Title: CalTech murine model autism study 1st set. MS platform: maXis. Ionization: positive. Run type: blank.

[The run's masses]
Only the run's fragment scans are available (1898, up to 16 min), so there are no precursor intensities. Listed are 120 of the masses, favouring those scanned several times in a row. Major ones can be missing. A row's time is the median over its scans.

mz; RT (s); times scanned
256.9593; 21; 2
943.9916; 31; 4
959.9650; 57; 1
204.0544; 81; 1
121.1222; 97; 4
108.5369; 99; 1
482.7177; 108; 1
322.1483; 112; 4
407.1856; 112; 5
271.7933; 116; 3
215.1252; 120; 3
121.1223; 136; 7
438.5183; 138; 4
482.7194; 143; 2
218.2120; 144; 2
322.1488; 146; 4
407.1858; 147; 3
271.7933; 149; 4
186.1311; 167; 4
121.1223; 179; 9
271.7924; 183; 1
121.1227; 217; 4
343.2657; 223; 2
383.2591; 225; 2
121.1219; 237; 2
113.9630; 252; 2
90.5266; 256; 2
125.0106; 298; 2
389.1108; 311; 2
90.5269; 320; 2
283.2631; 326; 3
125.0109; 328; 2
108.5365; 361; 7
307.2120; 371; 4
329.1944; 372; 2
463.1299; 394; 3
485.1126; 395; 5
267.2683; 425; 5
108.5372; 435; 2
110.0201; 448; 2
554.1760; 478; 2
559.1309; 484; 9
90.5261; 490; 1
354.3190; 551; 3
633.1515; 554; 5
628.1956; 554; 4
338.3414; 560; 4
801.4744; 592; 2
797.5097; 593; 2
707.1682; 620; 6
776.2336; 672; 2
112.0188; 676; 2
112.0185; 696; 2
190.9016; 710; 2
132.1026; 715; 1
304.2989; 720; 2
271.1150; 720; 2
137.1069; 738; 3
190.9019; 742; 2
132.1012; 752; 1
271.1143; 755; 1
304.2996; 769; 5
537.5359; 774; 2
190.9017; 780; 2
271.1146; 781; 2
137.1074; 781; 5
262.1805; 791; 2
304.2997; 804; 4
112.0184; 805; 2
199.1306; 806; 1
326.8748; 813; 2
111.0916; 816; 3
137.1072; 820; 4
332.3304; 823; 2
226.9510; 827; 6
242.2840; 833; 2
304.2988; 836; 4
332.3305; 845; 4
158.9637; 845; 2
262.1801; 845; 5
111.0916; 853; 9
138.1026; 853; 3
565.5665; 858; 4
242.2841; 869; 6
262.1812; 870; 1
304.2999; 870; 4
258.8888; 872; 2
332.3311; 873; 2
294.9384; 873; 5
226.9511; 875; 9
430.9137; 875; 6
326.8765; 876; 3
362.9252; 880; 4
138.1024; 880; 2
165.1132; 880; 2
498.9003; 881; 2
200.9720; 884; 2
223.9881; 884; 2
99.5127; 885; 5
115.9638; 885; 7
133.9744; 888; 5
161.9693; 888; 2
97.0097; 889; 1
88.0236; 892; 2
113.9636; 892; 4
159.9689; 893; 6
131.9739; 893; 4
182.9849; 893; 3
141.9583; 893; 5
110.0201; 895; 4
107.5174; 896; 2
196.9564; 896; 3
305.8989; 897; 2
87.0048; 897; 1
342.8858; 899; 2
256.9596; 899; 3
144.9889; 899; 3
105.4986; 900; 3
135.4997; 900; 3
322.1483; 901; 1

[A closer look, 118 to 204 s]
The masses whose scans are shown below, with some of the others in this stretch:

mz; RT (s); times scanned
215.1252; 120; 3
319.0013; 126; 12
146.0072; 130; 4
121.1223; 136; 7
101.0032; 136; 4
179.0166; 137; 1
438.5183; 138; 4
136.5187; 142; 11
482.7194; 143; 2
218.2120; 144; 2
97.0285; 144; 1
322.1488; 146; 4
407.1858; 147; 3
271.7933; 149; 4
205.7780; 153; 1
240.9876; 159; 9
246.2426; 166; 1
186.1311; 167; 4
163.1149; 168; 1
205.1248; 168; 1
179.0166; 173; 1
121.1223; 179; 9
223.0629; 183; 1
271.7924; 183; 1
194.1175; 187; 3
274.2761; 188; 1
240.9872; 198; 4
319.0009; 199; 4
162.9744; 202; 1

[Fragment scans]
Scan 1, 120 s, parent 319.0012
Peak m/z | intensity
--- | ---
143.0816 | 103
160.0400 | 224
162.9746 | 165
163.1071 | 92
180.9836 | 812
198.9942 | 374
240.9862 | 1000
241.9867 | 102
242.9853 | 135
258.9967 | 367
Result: Probably not a sample metabolite as such: iron adduct ion, FeC6H17NO8S+.

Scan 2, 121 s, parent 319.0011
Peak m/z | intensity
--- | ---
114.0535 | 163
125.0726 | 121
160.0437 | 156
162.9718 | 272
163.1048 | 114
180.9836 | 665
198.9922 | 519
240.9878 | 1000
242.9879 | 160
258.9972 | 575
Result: Probably not a sample metabolite as such: iron adduct ion, FeC6H17NO8S+.

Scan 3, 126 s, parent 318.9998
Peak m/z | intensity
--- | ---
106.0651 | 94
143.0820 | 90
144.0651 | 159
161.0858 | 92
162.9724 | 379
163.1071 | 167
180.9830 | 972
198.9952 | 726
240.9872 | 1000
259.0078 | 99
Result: Small ions: 106.0651 C7H8N+.

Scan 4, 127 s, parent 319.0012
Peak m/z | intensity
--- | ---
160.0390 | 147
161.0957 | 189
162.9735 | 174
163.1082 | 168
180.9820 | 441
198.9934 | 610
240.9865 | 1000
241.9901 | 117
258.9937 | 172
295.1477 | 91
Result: Unknown.

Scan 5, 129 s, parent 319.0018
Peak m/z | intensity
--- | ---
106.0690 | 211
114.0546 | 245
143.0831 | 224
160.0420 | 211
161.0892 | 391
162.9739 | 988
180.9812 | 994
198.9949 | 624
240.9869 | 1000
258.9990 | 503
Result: Small ions: 114.0546 C5H8NO2+.

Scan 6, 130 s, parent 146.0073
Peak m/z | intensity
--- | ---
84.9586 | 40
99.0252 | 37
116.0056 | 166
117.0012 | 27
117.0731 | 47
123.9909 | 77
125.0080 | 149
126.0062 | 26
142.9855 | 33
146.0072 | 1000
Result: No confident match or formula.

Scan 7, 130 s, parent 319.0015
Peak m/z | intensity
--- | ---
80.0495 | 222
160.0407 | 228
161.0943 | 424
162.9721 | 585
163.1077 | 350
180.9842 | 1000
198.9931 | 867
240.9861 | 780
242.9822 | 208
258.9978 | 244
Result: Small ions: 80.0495 C5H6N+.

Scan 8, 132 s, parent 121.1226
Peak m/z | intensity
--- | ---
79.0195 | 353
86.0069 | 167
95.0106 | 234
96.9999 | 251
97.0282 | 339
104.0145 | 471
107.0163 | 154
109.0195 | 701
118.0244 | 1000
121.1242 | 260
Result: Ion formula probably C6H17O2+. This ion alone may not settle the call. Some main peaks are unassigned, so the spectrum may be mixed.

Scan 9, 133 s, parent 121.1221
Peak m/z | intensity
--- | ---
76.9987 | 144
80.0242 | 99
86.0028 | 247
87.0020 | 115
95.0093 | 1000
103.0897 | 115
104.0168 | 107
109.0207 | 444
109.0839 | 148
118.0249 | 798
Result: Ion formula probably C6H17O2+. This ion alone may not settle the call. Some main peaks are unassigned, so the spectrum may be mixed.

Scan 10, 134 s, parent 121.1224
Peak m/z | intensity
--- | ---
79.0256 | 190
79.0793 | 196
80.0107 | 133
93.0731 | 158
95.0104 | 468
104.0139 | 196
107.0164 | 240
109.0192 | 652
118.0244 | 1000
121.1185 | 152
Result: Ion formula probably C6H17O2+. This ion alone may not settle the call. Some main peaks are unassigned, so the spectrum may be mixed.

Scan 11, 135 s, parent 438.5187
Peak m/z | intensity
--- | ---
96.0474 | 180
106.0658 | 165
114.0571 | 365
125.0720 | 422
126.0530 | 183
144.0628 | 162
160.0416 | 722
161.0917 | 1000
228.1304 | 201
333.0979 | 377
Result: Small ions: 106.0658 C7H8N+.

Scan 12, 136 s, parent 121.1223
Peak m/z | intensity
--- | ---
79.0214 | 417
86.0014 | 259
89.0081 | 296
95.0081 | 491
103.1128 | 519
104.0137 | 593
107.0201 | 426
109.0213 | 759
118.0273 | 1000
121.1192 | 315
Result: Ion formula probably C6H17O2+. This ion alone may not settle the call. Some main peaks are unassigned, so the spectrum may be mixed.

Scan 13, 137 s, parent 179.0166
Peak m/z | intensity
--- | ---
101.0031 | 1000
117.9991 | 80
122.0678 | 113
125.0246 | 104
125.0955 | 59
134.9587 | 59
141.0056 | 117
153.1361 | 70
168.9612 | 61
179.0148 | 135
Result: Ion formula probably C4H12NaO2S2+. A better scan would help confirm this.

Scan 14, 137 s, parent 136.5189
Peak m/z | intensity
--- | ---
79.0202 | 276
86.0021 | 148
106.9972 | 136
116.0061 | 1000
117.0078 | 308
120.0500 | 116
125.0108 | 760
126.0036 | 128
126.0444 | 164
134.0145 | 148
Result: No confident match or formula.

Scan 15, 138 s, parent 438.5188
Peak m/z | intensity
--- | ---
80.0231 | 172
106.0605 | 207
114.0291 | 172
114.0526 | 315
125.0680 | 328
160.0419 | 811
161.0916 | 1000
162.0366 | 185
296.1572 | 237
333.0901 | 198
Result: Small ions: 80.0231 C3H2N3+.

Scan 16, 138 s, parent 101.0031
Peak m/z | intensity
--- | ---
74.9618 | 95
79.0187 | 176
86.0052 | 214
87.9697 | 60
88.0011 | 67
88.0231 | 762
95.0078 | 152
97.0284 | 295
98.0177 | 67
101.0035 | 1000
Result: No confident match or formula.

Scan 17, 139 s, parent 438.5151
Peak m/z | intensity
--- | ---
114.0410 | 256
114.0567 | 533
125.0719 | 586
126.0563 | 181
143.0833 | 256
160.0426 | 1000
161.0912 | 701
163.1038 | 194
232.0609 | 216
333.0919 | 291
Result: Small ions: 161.0912 C6H13N2O3+.

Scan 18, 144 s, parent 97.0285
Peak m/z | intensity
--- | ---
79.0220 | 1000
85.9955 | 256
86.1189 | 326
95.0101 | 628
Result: Ion formula probably C5H5O2+.

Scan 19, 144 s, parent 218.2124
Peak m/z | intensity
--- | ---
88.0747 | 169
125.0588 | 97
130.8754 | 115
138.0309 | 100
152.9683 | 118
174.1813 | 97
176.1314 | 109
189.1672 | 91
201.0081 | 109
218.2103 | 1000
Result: Ion formula probably C12H28NO2+. A better scan would help confirm this.

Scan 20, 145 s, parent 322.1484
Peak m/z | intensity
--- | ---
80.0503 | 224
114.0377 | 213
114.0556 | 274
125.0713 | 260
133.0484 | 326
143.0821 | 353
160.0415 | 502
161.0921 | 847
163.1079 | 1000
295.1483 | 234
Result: Small ions: 125.0713 C6H9N2O+, 114.0556 C5H8NO2+, 80.0503 C5H6N+.

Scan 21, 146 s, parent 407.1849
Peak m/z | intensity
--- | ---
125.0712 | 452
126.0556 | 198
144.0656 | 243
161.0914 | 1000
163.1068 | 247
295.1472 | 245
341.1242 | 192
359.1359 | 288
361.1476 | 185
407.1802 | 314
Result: Small ions: 163.1068 C6H15N2O3+, 144.0656 C6H10NO3+, 126.0556 C6H8NO2+, 125.0712 C6H9N2O+.

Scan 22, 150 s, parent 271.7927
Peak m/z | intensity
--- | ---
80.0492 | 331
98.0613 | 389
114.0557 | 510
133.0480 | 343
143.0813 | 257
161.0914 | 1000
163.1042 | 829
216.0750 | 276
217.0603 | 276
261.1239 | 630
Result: No annotation.

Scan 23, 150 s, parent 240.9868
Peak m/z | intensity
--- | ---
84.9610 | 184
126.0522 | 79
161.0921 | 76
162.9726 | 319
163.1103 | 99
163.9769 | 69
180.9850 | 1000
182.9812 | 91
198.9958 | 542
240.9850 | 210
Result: Likely inorganic or metal-containing ion.

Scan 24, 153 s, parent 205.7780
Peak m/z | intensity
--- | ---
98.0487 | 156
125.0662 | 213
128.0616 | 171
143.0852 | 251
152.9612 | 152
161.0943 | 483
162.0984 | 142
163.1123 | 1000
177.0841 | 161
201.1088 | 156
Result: No confident match or formula.

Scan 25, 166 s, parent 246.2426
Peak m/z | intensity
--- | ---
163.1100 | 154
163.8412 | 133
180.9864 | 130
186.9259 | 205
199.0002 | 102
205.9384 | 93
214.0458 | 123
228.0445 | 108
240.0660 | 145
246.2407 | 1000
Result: Ion formula probably C14H32NO2+. Some main peaks are unassigned, so the spectrum may be mixed.

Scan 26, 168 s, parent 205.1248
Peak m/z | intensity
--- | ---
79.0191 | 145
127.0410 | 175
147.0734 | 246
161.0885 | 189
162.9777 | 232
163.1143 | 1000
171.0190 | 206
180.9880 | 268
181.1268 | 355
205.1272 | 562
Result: Neutral losses: C2H2O to 163.1143.

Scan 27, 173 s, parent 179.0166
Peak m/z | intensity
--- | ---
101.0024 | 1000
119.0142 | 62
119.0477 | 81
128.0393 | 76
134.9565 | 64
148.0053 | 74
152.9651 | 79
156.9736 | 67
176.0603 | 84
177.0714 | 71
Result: Composition C4H12NaO2S2+; not identified further. A better scan would help confirm this.

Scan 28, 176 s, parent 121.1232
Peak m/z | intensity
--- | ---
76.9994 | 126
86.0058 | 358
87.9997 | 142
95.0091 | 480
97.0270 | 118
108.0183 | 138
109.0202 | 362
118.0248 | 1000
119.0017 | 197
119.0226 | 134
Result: Unassigned.

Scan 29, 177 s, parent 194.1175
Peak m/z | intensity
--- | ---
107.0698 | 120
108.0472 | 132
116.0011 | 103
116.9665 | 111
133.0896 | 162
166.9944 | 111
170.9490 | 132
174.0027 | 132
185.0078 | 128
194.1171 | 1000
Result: Ion formula probably C11H16NO2+.

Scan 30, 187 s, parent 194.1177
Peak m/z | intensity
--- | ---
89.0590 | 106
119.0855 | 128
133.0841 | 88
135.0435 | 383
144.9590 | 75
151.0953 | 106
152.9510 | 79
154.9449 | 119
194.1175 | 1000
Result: Assigned ions: 135.0435 C8H7O2+, 119.0855 C9H11+. Composition C11H16NO2+; not identified further.

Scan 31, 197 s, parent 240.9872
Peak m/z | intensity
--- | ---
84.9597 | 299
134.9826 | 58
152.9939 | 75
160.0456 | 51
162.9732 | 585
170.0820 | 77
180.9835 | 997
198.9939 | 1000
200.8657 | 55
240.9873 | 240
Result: Likely inorganic or metal-containing ion.

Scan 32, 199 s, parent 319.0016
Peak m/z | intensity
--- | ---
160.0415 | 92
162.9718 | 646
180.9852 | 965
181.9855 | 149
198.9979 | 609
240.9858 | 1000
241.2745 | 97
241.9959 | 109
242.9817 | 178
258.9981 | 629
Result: Probably not a sample metabolite as such: iron adduct ion, FeC6H17NO8S+.

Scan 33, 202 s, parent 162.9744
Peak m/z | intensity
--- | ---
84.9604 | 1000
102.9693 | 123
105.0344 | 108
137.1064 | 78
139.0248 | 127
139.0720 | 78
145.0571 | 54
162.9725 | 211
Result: Likely inorganic or metal-containing ion.

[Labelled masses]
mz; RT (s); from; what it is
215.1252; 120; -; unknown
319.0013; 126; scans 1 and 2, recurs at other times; probably an iron adduct ion (perhaps background, or a peak's tail)
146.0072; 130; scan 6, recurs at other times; unknown (perhaps background, or a peak's tail)
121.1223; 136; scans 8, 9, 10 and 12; tentatively C6H17O2+ (the spectrum may be mixed)
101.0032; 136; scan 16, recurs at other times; unknown (perhaps background, or a peak's tail)
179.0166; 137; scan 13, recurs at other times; tentatively C4H12NaO2S2+ (perhaps background, or a peak's tail)
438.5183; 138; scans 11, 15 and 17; unknown
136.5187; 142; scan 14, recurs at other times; unknown (perhaps background, or a peak's tail)
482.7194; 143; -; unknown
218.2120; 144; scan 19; tentatively C12H28NO2+
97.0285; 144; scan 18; tentatively C5H5O2+
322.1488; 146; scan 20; unknown
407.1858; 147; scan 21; unknown
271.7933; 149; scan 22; unknown
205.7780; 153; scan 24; unknown
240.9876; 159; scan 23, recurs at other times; probably an inorganic or metal-containing ion (perhaps background, or a peak's tail)
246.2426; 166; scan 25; tentatively C14H32NO2+ (the spectrum may be mixed)
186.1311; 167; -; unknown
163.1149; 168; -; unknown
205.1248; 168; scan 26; unknown
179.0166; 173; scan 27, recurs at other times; probably C4H12NaO2S2+ (perhaps background, or a peak's tail)
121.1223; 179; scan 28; unknown
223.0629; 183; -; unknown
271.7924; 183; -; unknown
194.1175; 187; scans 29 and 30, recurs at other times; tentatively C11H16NO2+ (perhaps background, or a peak's tail)
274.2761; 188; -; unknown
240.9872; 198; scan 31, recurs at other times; probably an inorganic or metal-containing ion (perhaps background, or a peak's tail)
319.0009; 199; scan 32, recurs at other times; probably an iron adduct ion (perhaps background, or a peak's tail)
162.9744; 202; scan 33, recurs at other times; probably an inorganic or metal-containing ion (perhaps background, or a peak's tail)